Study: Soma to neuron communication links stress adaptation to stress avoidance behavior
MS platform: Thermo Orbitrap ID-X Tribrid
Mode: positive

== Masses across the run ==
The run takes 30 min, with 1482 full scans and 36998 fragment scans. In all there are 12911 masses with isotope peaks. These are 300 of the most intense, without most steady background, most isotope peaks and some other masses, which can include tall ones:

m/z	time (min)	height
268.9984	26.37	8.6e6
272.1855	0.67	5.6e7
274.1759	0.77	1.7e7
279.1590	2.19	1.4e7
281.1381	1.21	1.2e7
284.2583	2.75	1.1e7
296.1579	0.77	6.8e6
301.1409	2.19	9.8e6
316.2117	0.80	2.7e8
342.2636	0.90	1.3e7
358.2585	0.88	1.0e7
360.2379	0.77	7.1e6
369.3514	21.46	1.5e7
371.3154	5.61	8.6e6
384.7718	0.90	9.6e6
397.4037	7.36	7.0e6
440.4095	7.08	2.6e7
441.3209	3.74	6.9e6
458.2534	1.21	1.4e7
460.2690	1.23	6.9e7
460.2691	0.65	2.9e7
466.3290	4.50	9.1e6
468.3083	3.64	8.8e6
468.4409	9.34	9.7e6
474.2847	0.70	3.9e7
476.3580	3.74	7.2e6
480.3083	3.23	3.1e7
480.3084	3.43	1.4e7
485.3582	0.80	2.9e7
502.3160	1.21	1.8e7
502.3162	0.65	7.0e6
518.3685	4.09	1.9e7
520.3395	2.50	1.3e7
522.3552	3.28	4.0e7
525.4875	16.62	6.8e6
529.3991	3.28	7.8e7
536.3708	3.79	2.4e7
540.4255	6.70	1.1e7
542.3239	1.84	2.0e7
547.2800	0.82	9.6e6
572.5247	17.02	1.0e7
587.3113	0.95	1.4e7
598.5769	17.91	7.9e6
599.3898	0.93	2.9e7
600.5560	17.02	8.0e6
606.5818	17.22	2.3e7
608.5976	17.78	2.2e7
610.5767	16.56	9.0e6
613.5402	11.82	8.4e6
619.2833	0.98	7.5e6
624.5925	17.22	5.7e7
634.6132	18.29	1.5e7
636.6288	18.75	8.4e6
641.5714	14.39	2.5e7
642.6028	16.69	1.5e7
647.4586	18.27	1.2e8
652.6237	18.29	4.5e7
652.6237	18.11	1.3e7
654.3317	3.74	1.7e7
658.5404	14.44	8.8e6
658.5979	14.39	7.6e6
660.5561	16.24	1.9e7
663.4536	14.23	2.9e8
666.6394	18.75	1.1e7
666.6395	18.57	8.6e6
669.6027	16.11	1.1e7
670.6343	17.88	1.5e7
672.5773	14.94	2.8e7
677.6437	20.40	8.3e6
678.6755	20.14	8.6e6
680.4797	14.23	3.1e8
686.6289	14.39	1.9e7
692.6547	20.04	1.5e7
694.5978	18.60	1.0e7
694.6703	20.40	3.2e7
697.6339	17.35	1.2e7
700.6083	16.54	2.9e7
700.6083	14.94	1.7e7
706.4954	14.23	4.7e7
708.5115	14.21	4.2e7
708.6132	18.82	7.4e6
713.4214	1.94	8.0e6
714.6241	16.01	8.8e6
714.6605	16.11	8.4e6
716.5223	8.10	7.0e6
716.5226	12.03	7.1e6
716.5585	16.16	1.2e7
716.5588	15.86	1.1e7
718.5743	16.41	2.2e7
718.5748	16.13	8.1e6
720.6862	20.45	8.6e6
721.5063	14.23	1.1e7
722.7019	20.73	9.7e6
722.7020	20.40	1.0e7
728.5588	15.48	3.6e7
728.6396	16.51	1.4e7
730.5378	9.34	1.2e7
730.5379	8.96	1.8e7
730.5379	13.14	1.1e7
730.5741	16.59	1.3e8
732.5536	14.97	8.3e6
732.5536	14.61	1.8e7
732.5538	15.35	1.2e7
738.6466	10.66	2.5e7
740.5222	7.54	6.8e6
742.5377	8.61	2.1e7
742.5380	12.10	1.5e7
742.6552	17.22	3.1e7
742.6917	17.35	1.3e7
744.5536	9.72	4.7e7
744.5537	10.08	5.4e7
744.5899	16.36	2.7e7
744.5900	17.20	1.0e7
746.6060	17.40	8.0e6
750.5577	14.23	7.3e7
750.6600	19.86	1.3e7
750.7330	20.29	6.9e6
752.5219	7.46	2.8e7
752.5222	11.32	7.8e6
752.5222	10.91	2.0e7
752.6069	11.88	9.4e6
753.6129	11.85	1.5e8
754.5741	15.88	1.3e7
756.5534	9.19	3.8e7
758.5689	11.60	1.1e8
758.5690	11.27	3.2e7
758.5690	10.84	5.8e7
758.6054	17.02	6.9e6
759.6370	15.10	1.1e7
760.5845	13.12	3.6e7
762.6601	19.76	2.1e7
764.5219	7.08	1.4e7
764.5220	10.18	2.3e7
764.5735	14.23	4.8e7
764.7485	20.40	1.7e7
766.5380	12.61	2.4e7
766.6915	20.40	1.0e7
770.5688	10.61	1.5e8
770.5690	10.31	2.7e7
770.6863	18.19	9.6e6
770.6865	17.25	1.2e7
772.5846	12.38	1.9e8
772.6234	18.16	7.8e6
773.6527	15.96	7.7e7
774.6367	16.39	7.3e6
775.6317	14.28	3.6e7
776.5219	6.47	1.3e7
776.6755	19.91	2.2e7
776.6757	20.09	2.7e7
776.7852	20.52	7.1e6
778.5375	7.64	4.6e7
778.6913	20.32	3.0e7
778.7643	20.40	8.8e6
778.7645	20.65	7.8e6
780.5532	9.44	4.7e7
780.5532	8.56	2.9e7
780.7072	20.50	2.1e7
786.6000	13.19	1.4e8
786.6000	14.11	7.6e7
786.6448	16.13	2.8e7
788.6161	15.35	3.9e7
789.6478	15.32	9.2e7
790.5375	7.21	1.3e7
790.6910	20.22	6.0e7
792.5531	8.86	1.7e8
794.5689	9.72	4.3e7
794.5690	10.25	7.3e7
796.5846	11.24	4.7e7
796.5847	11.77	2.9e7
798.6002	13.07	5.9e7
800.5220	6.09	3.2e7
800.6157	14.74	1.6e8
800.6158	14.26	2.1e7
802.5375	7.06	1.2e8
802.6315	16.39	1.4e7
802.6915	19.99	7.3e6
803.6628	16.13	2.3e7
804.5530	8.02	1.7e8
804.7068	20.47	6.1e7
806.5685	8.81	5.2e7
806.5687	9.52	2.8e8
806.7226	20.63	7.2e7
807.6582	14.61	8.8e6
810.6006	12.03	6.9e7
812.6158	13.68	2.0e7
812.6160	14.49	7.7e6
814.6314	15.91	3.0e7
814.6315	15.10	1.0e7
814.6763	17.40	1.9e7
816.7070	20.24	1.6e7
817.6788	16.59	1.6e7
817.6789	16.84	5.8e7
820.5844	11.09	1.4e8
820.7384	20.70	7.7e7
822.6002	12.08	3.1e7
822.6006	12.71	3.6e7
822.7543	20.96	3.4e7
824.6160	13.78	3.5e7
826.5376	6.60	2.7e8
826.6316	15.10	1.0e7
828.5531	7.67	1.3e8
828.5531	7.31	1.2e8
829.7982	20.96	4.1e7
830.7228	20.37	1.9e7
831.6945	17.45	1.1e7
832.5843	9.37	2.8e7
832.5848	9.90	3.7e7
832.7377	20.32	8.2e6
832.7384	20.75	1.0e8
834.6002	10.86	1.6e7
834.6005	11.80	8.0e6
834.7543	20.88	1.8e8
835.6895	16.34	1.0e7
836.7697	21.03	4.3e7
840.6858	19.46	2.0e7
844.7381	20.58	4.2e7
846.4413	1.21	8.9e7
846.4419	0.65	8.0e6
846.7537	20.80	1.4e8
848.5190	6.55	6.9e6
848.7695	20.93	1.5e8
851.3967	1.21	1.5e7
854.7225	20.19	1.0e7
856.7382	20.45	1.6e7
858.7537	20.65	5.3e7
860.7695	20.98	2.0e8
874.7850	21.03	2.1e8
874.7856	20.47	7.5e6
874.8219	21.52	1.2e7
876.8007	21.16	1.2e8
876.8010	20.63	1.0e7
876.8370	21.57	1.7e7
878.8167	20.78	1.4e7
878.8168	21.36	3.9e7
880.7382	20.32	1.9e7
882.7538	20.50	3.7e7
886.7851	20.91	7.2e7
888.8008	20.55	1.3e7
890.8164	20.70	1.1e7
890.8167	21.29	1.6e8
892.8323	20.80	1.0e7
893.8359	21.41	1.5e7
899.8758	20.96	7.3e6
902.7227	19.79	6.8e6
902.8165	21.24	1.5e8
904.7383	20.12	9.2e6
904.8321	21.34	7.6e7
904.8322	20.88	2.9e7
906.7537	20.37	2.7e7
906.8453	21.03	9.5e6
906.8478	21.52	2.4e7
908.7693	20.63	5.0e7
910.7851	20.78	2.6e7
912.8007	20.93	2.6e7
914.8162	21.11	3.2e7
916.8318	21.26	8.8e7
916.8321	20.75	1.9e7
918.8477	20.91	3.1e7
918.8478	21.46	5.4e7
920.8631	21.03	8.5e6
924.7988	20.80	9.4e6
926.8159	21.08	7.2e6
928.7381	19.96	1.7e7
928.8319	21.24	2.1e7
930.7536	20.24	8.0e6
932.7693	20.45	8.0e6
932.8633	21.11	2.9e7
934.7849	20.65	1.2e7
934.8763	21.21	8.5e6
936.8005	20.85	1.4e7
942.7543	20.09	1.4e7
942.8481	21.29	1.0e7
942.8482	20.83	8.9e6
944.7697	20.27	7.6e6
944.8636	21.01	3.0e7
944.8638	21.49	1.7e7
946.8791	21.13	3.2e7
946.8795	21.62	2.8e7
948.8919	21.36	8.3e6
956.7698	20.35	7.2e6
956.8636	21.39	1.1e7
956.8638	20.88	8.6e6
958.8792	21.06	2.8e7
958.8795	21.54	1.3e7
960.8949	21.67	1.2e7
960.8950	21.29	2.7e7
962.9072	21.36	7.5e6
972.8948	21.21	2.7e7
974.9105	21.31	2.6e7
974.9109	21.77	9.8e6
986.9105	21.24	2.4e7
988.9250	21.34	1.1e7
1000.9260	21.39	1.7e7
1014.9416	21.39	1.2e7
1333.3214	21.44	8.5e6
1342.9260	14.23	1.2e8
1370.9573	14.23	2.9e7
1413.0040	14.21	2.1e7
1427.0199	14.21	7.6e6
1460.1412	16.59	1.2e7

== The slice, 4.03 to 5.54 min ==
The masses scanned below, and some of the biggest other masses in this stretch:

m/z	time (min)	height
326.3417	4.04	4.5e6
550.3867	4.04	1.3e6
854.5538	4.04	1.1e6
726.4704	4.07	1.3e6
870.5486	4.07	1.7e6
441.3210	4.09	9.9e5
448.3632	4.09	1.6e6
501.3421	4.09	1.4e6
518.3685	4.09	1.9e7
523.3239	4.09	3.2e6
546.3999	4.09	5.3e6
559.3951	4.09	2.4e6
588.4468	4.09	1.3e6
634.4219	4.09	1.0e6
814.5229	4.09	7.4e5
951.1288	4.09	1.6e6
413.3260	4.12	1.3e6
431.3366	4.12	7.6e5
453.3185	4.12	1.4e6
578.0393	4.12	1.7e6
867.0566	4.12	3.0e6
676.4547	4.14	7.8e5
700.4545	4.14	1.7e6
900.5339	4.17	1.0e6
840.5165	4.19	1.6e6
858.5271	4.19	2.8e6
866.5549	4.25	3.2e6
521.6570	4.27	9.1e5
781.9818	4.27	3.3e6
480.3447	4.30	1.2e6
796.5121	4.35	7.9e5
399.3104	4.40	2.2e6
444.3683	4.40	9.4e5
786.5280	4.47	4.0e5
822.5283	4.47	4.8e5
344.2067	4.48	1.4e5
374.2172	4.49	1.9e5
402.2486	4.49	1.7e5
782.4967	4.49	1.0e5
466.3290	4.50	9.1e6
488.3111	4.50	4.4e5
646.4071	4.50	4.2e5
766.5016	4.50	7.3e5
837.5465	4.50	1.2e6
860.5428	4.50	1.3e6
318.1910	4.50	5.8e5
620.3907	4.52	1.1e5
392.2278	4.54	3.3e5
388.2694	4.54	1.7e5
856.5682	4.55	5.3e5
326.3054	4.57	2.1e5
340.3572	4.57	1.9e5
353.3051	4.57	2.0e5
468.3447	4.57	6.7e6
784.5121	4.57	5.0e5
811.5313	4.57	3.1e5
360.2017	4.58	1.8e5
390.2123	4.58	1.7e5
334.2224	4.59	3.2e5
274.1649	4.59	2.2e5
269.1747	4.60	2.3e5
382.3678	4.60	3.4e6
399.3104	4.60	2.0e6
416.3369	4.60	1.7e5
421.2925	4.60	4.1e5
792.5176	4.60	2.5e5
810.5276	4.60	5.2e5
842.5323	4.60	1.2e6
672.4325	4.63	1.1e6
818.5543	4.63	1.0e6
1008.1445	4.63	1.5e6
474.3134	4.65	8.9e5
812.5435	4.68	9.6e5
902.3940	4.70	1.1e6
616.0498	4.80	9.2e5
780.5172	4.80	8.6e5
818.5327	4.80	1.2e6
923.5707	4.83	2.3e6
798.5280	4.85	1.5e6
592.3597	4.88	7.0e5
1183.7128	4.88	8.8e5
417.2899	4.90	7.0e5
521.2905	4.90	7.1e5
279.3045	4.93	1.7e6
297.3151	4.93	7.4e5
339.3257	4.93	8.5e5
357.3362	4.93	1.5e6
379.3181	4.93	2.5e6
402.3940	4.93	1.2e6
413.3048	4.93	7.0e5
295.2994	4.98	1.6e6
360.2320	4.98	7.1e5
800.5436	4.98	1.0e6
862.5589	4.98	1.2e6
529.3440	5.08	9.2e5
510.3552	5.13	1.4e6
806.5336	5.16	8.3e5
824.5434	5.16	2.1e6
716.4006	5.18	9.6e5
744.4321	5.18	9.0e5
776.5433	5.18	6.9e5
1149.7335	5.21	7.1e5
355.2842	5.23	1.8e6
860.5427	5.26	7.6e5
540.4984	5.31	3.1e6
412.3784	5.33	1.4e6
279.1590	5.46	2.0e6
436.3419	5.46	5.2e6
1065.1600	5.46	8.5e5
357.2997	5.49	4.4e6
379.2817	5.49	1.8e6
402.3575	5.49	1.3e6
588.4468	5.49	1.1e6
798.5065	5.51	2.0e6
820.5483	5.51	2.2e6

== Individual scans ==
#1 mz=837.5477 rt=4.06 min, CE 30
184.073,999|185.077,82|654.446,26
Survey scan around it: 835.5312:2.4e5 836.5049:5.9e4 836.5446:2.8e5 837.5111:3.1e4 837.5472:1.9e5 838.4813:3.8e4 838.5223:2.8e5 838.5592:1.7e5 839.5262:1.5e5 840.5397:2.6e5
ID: Tentatively CCCc1oc(CCCCCCCCC(=O)OCC(COP(=O)([O-])OCC[N+](C)(C)C)OC(=O)CCCC=CCC=CCC=CCC=CCCCCCO)c(C)c1C or a related isomer (C46H78NO10P, [M+H]+). (p = 0.51) Class: Glycerophospholipids. What was isolated is the M+1 isotope of that ion.

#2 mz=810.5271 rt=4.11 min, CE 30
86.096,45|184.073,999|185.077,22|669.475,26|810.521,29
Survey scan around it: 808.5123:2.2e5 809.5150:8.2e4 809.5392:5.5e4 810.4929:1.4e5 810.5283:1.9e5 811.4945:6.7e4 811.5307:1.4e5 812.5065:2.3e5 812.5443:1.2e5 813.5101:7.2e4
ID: Likely formula C44H76NO10P ([M+H]+, ion C44H77NO10P+). (p = 0.88). Class: Glycerophospholipids.
Peaks:
  810.521: C44H77NO10P+ precursor
  184.073: C5H15NO4P+
  86.096: C5H12N+
Structure candidates, most likely first:
  CCCCCCCCCCCCCCCC(=O)OCC(COP(=O)([O-])OCC[N+](C)(C)C)OC(=O)CCCC=CCC1C=CC(=O)C1=CC1OC1CCCCC as [M+H]+, p=0.04
  CCCCCC=CC=CC(=O)CCCCCCCC(=O)OC(COC(=O)CCCCCCCCc1oc(CCC)c(C)c1C)COP(=O)(O)OCC[N+](C)(C)C as [M+H]+, p=0.03
  CCC=CCC(O)C=CC=CCCCCCCCC(=O)OC(COC(=O)CCCCCCCCc1oc(CCC)c(C)c1C)COP(=O)(O)OCC[N+](C)(C)C as [M+H]+, p=0.03
  CCC=CCC(O)C=CC=CCCCCCCCC(=O)OCC(COP(=O)(O)OCC[N+](C)(C)C)OC(=O)CCCCCCCCc1oc(CCC)c(C)c1C as [M+H]+, p=0.03
  other, p=0.87

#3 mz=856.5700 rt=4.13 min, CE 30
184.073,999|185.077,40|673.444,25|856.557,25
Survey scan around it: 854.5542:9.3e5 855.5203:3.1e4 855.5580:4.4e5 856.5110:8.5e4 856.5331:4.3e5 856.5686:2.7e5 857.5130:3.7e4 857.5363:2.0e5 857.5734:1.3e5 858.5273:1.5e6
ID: Best ion formula, uncertain: C46H83NO11P+. (p = 0.64) The spectrum may be mixed.
Peaks:
  184.073: C5H15NO4P+

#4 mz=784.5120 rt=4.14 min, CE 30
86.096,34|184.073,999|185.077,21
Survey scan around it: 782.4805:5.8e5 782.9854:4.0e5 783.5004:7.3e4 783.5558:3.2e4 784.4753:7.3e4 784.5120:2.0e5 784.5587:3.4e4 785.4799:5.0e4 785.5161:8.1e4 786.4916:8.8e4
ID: A weak lead: PC 34:5;O2, C42H74NO10P, [M+H]+. (p = 0.62).
Peaks:
  184.073: C5H15NO4P+

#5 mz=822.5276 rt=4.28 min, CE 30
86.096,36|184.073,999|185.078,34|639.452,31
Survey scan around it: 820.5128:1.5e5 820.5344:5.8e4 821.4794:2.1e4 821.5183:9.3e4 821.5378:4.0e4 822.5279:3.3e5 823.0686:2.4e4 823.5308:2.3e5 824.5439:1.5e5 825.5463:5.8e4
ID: Best ion formula, uncertain: C45H77NO10P+.
Peaks:
  184.073: C5H15NO4P+

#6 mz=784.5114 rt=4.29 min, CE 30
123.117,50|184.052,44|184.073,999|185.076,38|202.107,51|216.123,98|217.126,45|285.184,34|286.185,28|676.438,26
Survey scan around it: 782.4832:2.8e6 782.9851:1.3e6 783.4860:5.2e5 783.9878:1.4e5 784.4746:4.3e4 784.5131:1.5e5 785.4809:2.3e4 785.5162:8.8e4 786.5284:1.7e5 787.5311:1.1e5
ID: Best ion formula, uncertain: C42H75NO10P+. (p = 0.74) The spectrum may be mixed.
Peaks:
  216.123: C10H18NO4+
  202.107: C9H16NO4+
  184.073: C5H15NO4P+
  123.117: C9H15+

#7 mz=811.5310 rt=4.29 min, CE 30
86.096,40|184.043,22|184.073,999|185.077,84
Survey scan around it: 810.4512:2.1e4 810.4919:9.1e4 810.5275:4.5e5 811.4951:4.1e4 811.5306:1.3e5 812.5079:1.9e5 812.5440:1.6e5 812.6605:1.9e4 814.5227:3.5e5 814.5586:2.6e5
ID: Tentatively CCCCCC(=O)C=CC=CCCCCCCCC(=O)OCC(COP(=O)(O)OCC[N+](C)(C)C)OC(=O)CCCCCCCCc1oc(CCC)c(C)c1C or a related isomer (C44H76NO10P, [M+H]+). (p = 0.51) Class: Glycerophospholipids. What was isolated is the M+1 isotope of that ion.

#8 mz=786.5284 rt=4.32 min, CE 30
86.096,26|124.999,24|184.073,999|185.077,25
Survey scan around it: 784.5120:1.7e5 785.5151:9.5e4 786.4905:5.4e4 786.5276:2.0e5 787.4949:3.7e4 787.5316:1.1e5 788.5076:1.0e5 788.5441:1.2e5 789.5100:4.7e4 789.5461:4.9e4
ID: Best ion formula, uncertain: C42H77NO10P+. (p = 0.79). Class: Glycerophospholipids.
Peaks:
  184.073: C5H15NO4P+

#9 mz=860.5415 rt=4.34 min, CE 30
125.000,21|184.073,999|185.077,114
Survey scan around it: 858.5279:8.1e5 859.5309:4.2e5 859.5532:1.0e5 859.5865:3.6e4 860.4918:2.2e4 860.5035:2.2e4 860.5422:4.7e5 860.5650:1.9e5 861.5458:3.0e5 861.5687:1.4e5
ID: Best ion formula, uncertain: C46H80NNaO10P+. (p = 0.89) Class: Glycerophospholipids. This ion alone may not settle the call.

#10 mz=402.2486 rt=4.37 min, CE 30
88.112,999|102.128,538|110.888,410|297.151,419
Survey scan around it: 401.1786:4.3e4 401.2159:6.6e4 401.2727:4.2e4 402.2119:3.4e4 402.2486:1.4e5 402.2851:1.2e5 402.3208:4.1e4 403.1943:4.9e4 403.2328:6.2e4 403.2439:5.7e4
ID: Best ion formula, uncertain: C20H36NO7+. A better scan would help confirm this. (p = 0.83) The spectrum may be mixed.
Peaks:
  102.128: C6H16N+
  88.112: C5H14N+

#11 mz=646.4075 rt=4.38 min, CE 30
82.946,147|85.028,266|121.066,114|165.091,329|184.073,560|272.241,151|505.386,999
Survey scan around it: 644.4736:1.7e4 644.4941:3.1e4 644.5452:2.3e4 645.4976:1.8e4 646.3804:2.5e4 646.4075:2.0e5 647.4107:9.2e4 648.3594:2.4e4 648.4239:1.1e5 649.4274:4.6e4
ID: Best ion formula, uncertain: C33H61NO9P+. (p = 0.90). Class: Glycerophospholipids.
Peaks:
  505.386: C31H53O5+
  184.073: C5H15NO4P+
  165.091: C10H13O2+
  85.028: C4H5O2+

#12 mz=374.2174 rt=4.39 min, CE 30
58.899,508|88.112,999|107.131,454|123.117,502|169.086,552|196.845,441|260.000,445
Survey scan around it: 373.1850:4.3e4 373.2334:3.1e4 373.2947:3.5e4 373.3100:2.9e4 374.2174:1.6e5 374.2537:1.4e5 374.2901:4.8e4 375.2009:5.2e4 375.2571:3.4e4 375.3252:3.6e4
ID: Best ion formula, uncertain: C18H32NO7+. A better scan would help confirm this. (p = 0.83) The spectrum may be mixed.
Peaks:
  169.086: C9H13O3+
  123.117: C9H15+
  88.112: C5H14N+

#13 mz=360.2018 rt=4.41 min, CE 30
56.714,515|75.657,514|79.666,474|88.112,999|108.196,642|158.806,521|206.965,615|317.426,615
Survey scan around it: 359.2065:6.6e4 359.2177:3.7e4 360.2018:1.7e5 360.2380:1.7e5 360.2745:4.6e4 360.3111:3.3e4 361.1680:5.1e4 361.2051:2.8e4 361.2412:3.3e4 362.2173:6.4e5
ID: Best ion formula, uncertain: C17H30NO7+. This ion alone may not settle the call. Much of the strong signal is not assigned to this ion. The spectrum may be mixed.

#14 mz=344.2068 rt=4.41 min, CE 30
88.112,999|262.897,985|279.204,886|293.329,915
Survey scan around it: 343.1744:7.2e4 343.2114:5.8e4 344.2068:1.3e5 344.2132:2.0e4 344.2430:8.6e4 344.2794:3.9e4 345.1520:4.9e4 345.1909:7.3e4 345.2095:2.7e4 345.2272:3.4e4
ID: Best ion formula, uncertain: C17H30NO6+. This ion alone may not settle the call. Much of the strong signal is not assigned to this ion. The spectrum may be mixed.

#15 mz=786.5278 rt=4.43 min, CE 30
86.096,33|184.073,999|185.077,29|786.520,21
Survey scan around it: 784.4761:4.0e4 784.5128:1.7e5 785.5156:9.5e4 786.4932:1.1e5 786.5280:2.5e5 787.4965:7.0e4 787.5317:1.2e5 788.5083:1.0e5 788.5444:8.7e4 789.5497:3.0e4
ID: Best ion formula, uncertain: C42H77NO10P+. (p = 0.79). Class: Glycerophospholipids.
Peaks:
  786.520: C42H77NO10P+ precursor
  184.073: C5H15NO4P+

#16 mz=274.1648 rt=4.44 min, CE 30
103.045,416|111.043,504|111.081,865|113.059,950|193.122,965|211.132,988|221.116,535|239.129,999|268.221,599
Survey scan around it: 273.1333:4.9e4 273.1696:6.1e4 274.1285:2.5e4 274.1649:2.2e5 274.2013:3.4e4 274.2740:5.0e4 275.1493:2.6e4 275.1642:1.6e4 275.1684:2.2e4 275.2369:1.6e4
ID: Likely formula C13H20O5 ([M+NH4]+, ion C13H24NO5+). (p = 0.95).
Peaks:
  221.116: C13H17O3+ (loss of 2 H2O + NH3)
  211.132: C12H19O3+ (loss of CH5NO2)
  193.122: C12H17O2+
  113.059: C6H9O2+
  111.081: C7H11O+
  111.043: C6H7O2+

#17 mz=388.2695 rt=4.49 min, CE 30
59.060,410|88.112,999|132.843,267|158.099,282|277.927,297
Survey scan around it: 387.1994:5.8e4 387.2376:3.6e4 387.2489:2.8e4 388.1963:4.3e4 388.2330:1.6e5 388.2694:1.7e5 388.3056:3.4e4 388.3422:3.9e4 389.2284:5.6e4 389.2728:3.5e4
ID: Best ion formula, uncertain: C20H38NO6+. A better scan would help confirm this. Much of the strong signal is not assigned to this ion. The spectrum may be mixed.

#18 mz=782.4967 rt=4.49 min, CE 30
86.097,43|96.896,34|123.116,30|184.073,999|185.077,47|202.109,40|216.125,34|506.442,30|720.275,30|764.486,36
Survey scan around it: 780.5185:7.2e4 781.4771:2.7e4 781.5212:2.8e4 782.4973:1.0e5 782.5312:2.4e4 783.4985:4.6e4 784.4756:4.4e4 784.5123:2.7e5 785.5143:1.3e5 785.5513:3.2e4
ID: Best ion formula, uncertain: C40H74NNaO10P+. This ion alone may not settle the call. (p = 0.86).
Peaks:
  86.097: C5H12N+

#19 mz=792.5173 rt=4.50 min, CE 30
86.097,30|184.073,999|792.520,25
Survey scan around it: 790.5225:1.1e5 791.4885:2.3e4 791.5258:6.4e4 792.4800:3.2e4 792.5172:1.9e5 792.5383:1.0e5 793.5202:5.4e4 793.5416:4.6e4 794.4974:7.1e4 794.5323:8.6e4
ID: A weak lead: PC 36:7;O, C44H74NO9P, [M+H]+. (p = 0.67).
Peaks:
  792.520: C44H75NO9P+ precursor
  184.073: C5H15NO4P+

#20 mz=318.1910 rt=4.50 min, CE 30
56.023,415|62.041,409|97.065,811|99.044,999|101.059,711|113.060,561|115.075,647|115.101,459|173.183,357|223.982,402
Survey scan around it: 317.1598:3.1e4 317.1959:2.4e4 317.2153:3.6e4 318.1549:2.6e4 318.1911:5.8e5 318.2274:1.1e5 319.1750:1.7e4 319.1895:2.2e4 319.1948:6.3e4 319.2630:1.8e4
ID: Best ion formula, uncertain: C15H28NO6+. (p = 0.87).
Peaks:
  115.075: C6H11O2+
  113.060: C6H9O2+
  101.059: C5H9O2+
  99.044: C5H7O2+
  97.065: C6H9O+

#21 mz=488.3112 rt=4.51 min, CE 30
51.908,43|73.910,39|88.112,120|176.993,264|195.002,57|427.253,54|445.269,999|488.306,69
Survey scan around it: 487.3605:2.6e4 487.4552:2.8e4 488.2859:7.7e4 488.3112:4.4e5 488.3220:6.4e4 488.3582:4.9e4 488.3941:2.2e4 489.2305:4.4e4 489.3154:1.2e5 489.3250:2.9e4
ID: Likely the lipid LPE O-18:1 (C23H48NO6P, [M+Na]+). (p = 0.71).
Peaks:
  488.306: C23H48NNaO6P+ precursor
  445.269: C21H43NaO6P+ (loss of C2H5N)
  195.002: C3H9NaO6P+
  88.112: C5H14N+

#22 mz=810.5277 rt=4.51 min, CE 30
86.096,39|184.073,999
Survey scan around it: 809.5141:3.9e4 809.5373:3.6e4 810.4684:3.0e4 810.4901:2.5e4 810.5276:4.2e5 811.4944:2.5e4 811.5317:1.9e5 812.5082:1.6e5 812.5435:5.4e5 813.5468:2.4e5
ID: Likely formula C44H76NO10P ([M+H]+, ion C44H77NO10P+). (p = 0.89). Class: Glycerophospholipids.
Peaks:
  184.073: C5H15NO4P+
Structure candidates, most likely first:
  CCCCCCCCCCCCCCCC(=O)OCC(COP(=O)([O-])OCC[N+](C)(C)C)OC(=O)CCCC=CCC1C=CC(=O)C1=CC1OC1CCCCC as [M+H]+, p=0.04
  CCCCCC=CC=CC(=O)CCCCCCCC(=O)OC(COC(=O)CCCCCCCCc1oc(CCC)c(C)c1C)COP(=O)(O)OCC[N+](C)(C)C as [M+H]+, p=0.03
  CCC=CCC(O)C=CC=CCCCCCCCC(=O)OC(COC(=O)CCCCCCCCc1oc(CCC)c(C)c1C)COP(=O)(O)OCC[N+](C)(C)C as [M+H]+, p=0.03
  CCC=CCC(O)C=CC=CCCCCCCCC(=O)OCC(COP(=O)(O)OCC[N+](C)(C)C)OC(=O)CCCCCCCCc1oc(CCC)c(C)c1C as [M+H]+, p=0.03
  other, p=0.87

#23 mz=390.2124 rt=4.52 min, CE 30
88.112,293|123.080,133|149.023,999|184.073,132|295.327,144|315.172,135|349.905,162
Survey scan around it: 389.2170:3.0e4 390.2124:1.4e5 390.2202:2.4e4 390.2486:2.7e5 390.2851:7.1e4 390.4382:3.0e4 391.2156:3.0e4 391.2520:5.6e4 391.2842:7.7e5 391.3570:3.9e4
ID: Fragments with one fitting formula: 149.023 C8H5O3+, 123.080 C8H11O+, 88.112 C5H14N+. Formula: undetermined. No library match. The spectrum may be mixed.

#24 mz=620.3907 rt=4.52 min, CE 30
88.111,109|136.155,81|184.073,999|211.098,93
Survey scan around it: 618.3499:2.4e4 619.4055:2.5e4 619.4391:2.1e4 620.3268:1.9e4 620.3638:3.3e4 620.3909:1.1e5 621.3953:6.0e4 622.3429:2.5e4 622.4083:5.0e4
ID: Best ion formula, uncertain: C31H59NO9P+.
Peaks:
  184.073: C5H15NO4P+
  88.111: C5H14N+

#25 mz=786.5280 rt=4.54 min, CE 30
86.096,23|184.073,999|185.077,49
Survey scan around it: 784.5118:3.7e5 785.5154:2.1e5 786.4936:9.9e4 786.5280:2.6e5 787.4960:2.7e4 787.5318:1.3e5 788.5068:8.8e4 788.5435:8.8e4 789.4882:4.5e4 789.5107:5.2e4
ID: Best ion formula, uncertain: C42H77NO10P+. (p = 0.79). Class: Glycerophospholipids.
Peaks:
  184.073: C5H15NO4P+

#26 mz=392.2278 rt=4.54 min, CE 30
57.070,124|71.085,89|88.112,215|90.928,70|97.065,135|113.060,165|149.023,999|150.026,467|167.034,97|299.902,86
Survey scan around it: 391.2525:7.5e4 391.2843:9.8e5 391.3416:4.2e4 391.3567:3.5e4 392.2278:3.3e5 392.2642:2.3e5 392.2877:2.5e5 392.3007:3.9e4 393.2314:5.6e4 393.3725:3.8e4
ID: Best ion formula, uncertain: C18H34NO8+. This ion alone may not settle the call. (p = 0.75) The spectrum may be mixed.
Peaks:
  167.034: C8H7O4+
  149.023: C8H5O3+
  113.060: C6H9O2+
  97.065: C6H9O+
  88.112: C5H14N+
  71.085: C5H11+
  57.070: C4H9+

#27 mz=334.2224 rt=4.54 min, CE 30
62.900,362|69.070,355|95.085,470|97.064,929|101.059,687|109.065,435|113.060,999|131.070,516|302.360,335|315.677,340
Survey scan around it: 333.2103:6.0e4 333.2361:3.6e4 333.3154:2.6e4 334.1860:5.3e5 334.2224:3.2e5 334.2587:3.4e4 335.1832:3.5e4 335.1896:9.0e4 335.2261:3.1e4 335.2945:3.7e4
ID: Likely formula C16H28O6 ([M+NH4]+, ion C16H32NO6+). (p = 0.71) The spectrum may be mixed.
Peaks:
  131.070: C6H11O3+
  113.060: C6H9O2+
  109.065: C7H9O+
  101.059: C5H9O2+
  97.064: C6H9O+
  95.085: C7H11+
  69.070: C5H9+

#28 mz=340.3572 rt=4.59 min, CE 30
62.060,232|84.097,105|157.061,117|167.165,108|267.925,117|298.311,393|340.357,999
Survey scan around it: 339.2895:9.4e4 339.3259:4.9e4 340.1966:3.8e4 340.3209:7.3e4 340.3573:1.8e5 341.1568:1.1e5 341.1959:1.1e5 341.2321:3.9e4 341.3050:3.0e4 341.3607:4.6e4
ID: Composition C22H46NO+; not identified further. A better scan would help confirm this. (p = 0.96) The spectrum may be mixed.
Peaks:
  340.357: C22H46NO+ precursor
  298.311: C19H40NO+ (loss of C3H6)
  62.060: C2H8NO+

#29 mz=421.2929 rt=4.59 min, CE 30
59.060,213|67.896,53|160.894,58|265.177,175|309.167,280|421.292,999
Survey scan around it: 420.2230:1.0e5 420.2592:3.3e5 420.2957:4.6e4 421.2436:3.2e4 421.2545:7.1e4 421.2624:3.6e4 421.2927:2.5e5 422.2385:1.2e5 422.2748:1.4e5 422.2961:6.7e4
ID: Best ion formula, uncertain: C23H42NaO5+. This ion alone may not settle the call. (p = 0.71).
Peaks:
  421.292: C23H42NaO5+ precursor
  309.167: C15H26NaO5+
  265.177: C14H26NaO3+

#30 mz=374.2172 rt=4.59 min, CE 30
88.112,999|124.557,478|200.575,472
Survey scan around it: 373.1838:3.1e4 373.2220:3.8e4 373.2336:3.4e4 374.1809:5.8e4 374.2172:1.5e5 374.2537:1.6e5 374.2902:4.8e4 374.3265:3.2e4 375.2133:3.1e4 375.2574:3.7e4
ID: Best ion formula, uncertain: C18H32NO7+. A better scan would help confirm this. (p = 0.83) The spectrum may be mixed.
Peaks:
  88.112: C5H14N+

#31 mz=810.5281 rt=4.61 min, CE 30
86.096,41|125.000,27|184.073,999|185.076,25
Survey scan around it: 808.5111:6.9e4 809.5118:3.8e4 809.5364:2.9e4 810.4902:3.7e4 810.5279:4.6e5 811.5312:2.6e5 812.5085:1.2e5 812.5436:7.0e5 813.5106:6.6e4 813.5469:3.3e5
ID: Likely formula C44H76NO10P ([M+H]+, ion C44H77NO10P+). (p = 0.90).
Peaks:
  184.073: C5H15NO4P+
  86.096: C5H12N+
Structure candidates, most likely first:
  CCCCCCCCCCCCCCCC(=O)OCC(COP(=O)([O-])OCC[N+](C)(C)C)OC(=O)CCCC=CCC1C=CC(=O)C1=CC1OC1CCCCC as [M+H]+, p=0.04
  CCCCCC=CC=CC(=O)CCCCCCCC(=O)OC(COC(=O)CCCCCCCCc1oc(CCC)c(C)c1C)COP(=O)(O)OCC[N+](C)(C)C as [M+H]+, p=0.03
  CCC=CCC(O)C=CC=CCCCCCCCC(=O)OC(COC(=O)CCCCCCCCc1oc(CCC)c(C)c1C)COP(=O)(O)OCC[N+](C)(C)C as [M+H]+, p=0.03
  CCC=CCC(O)C=CC=CCCCCCCCC(=O)OCC(COP(=O)(O)OCC[N+](C)(C)C)OC(=O)CCCCCCCCc1oc(CCC)c(C)c1C as [M+H]+, p=0.03
  other, p=0.87

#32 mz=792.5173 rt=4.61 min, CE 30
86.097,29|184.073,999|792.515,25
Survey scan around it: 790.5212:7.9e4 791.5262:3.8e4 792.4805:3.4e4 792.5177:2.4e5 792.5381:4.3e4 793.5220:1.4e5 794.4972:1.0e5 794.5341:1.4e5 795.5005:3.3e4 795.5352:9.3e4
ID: A weak lead: PC 36:7;O, C44H74NO9P, [M+H]+. (p = 0.67).
Peaks:
  792.515: C44H75NO9P+ precursor
  184.073: C5H15NO4P+

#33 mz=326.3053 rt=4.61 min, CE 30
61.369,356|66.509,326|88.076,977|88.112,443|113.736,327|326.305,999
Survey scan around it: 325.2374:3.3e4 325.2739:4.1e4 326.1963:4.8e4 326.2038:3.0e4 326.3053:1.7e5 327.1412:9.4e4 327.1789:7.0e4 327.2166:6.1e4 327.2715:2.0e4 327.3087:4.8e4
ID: Composition C20H40NO2+; not identified further. (p = 0.99).
Peaks:
  326.305: C20H40NO2+ precursor
  88.112: C5H14N+
  88.076: C4H10NO+

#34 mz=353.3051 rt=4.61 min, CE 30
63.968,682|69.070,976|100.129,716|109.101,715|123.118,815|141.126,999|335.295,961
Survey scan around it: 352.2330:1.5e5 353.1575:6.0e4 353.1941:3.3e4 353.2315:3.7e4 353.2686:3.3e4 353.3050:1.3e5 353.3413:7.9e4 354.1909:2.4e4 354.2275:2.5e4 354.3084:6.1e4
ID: Best ion formula, uncertain: C22H41O3+. (p = 0.90) The spectrum may be mixed.
Peaks:
  335.295: C22H39O2+ (loss of H2O)
  141.126: C9H17O+
  109.101: C8H13+
  69.070: C5H9+

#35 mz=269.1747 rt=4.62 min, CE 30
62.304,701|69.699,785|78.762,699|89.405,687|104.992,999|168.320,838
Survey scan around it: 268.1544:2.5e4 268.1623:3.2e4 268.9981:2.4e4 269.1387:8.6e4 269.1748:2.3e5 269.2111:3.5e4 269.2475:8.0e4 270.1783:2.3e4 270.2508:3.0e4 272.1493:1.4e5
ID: Best ion formula, uncertain: C15H25O4+. A better scan would help confirm this. Much of the strong signal is not assigned to this ion.

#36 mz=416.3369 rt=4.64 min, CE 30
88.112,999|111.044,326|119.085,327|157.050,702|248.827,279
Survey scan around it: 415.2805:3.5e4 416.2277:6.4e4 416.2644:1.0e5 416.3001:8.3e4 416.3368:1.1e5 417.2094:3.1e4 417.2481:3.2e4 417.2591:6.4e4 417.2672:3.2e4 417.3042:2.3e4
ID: Appears at about the same time as scan 29, and together they fit one molecule, C23H42O5, as [M+Na]+ there and [M+NH4]+ here. So this ion is probably C23H46NO5+.
Peaks:
  157.050: C7H9O4+
  119.085: C9H11+
  111.044: C6H7O2+

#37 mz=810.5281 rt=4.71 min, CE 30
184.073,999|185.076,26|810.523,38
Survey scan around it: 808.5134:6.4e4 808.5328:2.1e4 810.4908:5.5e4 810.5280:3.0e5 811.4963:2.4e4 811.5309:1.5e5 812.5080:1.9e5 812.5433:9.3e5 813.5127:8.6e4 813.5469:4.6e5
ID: Likely formula C44H76NO10P ([M+H]+, ion C44H77NO10P+). (p = 0.89). Class: Glycerophospholipids.
Peaks:
  810.523: C44H77NO10P+ precursor
  184.073: C5H15NO4P+
Structure candidates, most likely first:
  CCCCCCCCCCCCCCCC(=O)OCC(COP(=O)([O-])OCC[N+](C)(C)C)OC(=O)CCCC=CCC1C=CC(=O)C1=CC1OC1CCCCC as [M+H]+, p=0.04
  CCCCCC=CC=CC(=O)CCCCCCCC(=O)OC(COC(=O)CCCCCCCCc1oc(CCC)c(C)c1C)COP(=O)(O)OCC[N+](C)(C)C as [M+H]+, p=0.03
  CCC=CCC(O)C=CC=CCCCCCCCC(=O)OC(COC(=O)CCCCCCCCc1oc(CCC)c(C)c1C)COP(=O)(O)OCC[N+](C)(C)C as [M+H]+, p=0.03
  CCC=CCC(O)C=CC=CCCCCCCCC(=O)OCC(COP(=O)(O)OCC[N+](C)(C)C)OC(=O)CCCCCCCCc1oc(CCC)c(C)c1C as [M+H]+, p=0.03
  other, p=0.87

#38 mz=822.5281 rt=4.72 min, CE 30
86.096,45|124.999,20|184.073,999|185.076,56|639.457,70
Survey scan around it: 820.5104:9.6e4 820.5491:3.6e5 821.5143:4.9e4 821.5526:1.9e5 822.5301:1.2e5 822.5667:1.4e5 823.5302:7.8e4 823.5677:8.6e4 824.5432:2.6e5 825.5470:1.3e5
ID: Best ion formula, uncertain: C45H77NO10P+. The spectrum may be mixed.
Peaks:
  639.457: C33H68O9P+
  184.073: C5H15NO4P+
  86.096: C5H12N+

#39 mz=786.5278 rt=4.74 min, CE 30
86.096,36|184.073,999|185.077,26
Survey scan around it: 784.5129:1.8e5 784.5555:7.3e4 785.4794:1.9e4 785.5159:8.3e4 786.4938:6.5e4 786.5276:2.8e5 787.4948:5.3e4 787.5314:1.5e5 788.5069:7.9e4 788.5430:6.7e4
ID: Best ion formula, uncertain: C42H77NO10P+. (p = 0.79). Class: Glycerophospholipids.
Peaks:
  184.073: C5H15NO4P+

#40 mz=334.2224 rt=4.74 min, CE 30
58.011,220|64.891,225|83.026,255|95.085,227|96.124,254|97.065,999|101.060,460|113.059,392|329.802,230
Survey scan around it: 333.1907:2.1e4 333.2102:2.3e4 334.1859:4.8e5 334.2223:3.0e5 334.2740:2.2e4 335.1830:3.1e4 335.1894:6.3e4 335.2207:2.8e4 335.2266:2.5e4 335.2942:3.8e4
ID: Composition C16H32NO6+; not identified further. A better scan would help confirm this. (p = 0.93) The spectrum may be mixed.
Peaks:
  113.059: C6H9O2+
  101.060: C5H9O2+
  97.065: C6H9O+
  95.085: C7H11+

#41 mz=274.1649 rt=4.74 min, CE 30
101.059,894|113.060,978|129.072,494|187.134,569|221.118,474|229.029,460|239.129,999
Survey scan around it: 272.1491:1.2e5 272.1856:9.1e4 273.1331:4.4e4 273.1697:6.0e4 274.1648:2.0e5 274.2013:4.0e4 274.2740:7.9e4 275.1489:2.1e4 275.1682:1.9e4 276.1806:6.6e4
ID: Composition C13H24NO5+; not identified further. A better scan would help confirm this.

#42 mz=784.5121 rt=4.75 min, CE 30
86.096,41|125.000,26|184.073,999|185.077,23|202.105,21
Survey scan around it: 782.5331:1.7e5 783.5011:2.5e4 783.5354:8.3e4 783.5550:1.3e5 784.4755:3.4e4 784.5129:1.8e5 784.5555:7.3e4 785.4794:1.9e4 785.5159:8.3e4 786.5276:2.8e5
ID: A weak lead: PC 34:5;O2, C42H74NO10P, [M+H]+. (p = 0.62).
Peaks:
  184.073: C5H15NO4P+
  86.096: C5H12N+

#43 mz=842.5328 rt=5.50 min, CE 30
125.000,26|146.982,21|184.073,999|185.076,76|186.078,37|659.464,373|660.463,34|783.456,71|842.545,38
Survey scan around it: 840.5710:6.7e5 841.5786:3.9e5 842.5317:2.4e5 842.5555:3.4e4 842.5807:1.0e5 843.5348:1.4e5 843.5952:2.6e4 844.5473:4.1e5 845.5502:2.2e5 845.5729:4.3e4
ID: Best ion formula, uncertain: C46H78NNaO9P+. This ion alone may not settle the call. (p = 0.78).
Peaks:
  783.456: C43H69NaO9P+ (loss of C3H9N)

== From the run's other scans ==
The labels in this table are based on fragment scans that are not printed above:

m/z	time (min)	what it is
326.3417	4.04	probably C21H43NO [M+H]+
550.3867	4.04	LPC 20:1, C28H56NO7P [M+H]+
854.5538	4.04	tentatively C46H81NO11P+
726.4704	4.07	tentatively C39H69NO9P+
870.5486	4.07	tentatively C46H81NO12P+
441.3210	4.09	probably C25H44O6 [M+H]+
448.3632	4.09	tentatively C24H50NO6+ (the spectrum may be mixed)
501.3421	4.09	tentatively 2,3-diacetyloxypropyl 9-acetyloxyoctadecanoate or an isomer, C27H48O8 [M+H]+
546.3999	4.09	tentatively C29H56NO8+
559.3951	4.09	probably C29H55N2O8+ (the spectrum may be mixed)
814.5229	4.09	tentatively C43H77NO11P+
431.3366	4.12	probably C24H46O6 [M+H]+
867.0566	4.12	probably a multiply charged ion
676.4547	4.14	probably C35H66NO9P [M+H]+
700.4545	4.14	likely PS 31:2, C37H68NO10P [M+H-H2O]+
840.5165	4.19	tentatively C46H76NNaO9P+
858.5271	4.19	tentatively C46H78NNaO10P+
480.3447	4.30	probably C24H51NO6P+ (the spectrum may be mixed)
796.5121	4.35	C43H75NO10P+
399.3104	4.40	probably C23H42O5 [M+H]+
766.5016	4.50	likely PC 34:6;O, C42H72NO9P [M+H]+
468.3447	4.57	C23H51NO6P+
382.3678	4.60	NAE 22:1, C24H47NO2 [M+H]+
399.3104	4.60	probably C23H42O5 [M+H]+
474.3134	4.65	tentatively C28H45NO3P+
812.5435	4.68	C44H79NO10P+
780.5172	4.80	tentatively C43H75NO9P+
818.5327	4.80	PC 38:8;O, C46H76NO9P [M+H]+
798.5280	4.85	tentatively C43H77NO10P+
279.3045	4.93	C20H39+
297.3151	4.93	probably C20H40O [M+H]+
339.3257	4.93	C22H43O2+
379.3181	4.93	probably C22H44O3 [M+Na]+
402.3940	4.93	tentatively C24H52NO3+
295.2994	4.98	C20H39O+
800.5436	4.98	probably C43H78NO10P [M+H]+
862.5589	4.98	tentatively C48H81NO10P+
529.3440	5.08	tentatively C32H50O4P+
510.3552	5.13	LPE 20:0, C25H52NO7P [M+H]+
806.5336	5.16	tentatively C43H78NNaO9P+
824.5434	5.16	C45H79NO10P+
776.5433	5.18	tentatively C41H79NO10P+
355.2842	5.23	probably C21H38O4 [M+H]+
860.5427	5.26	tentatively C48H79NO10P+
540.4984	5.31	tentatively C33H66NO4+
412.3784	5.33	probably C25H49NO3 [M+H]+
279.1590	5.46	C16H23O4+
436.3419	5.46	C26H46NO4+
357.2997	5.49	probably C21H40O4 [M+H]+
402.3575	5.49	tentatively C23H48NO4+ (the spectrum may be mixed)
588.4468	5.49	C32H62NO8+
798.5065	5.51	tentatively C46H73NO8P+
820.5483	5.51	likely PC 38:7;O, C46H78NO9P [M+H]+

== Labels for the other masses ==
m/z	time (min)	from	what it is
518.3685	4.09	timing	probably [M+NH4]+ of the molecule that gives 501.3421 (C27H48O8)
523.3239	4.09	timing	probably [M+Na]+ of the molecule that gives 501.3421 (C27H48O8)
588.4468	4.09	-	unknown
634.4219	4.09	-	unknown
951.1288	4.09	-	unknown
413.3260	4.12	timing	probably [M+H-H2O]+ of the molecule that gives 431.3366 (C24H46O6)
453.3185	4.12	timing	probably [M+Na]+ of the molecule that gives 431.3366 (C24H46O6)
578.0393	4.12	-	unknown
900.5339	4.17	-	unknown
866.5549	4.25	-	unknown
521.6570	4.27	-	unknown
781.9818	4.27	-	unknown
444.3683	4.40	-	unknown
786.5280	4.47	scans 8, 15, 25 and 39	tentatively C42H77NO10P+
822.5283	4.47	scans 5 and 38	tentatively C45H77NO10P+
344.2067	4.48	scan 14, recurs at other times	tentatively C17H30NO6+ (the spectrum may be mixed) (perhaps background, or a peak's tail)
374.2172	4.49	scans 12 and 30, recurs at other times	tentatively C18H32NO7+ (the spectrum may be mixed) (perhaps background, or a peak's tail)
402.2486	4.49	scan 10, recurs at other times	tentatively C20H36NO7+ (the spectrum may be mixed) (perhaps background, or a peak's tail)
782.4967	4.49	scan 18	tentatively C40H74NNaO10P+
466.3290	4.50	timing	probably [M+H]+ of the molecule that gives 488.3111 (likely LPE O-18:1)
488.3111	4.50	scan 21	likely LPE O-18:1, C23H48NO6P [M+Na]+
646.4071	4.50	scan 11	tentatively C33H61NO9P+
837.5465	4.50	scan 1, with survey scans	probably an isotope peak of 836.5432
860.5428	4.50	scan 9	tentatively C46H80NNaO10P+
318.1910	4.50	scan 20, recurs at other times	tentatively C15H28NO6+ (perhaps background, or a peak's tail)
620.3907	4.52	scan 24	tentatively C31H59NO9P+
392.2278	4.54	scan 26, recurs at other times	tentatively C18H34NO8+ (the spectrum may be mixed) (perhaps background, or a peak's tail)
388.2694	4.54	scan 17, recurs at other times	tentatively C20H38NO6+ (the spectrum may be mixed) (perhaps background, or a peak's tail)
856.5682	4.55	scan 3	tentatively C46H83NO11P+ (the spectrum may be mixed)
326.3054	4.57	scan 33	C20H40NO2+
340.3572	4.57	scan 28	probably C22H46NO+ (the spectrum may be mixed)
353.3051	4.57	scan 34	tentatively C22H41O3+ (the spectrum may be mixed)
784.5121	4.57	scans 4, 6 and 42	tentatively PC 34:5;O2, C42H74NO10P [M+H]+
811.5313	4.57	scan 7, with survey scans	probably an isotope peak of 810.5276
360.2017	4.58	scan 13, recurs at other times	tentatively C17H30NO7+ (the spectrum may be mixed) (perhaps background, or a peak's tail)
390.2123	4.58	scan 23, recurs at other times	unknown (perhaps background, or a peak's tail)
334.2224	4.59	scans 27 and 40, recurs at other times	probably C16H28O6 [M+NH4]+ (the spectrum may be mixed) (perhaps background, or a peak's tail)
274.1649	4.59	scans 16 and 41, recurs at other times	probably C13H20O5 [M+NH4]+ (perhaps background, or a peak's tail)
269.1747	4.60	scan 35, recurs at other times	tentatively C15H25O4+ (the spectrum may be mixed) (perhaps background, or a peak's tail)
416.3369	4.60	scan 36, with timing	probably [M+NH4]+ of the molecule that gives 399.3104 (C23H42O5)
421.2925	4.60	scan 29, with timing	probably [M+Na]+ of the molecule that gives 399.3104 (C23H42O5)
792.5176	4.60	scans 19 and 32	tentatively PC 36:7;O, C44H74NO9P [M+H]+
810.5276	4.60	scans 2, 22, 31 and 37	probably C44H76NO10P [M+H]+
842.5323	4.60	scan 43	tentatively C46H78NNaO9P+
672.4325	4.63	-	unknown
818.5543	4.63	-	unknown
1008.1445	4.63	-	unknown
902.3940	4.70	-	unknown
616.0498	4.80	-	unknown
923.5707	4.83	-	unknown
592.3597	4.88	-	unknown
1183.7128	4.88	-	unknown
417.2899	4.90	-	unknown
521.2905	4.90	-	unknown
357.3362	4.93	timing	probably [M+H]+ of the molecule that gives 379.3181 (C22H44O3)
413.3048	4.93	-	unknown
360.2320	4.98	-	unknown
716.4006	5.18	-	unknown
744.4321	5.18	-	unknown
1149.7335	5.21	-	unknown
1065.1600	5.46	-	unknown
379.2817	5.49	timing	probably [M+Na]+ of the molecule that gives 357.2997 (C21H40O4)

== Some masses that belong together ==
- At 4.09 min, 3 masses probably come from one molecule, tentatively 2,3-diacetyloxypropyl 9-acetyloxyoctadecanoate or an isomer (C27H48O8): 501.3421 [M+H]+, 523.3239 [M+Na]+ and 518.3685 [M+NH4]+.
- At 4.12 min, 3 masses probably come from one molecule, C24H46O6: 431.3366 [M+H]+, 453.3185 [M+Na]+ and 413.3260 [M+H-H2O]+.
- At 4.50 min, 2 masses probably come from one molecule, likely LPE O-18:1 (C23H48NO6P): 488.3111 [M+Na]+ and 466.3290 [M+H]+.
- At 4.60 min, 3 masses probably come from one molecule, C23H42O5: 399.3104 [M+H]+, 421.2925 [M+Na]+ and 416.3369 [M+NH4]+.
- At 4.93 min, 2 masses probably come from one molecule, C22H44O3: 379.3181 [M+Na]+ and 357.3362 [M+H]+.
- At 5.49 min, 2 masses probably come from one molecule, C21H40O4: 357.2997 [M+H]+ and 379.2817 [M+Na]+.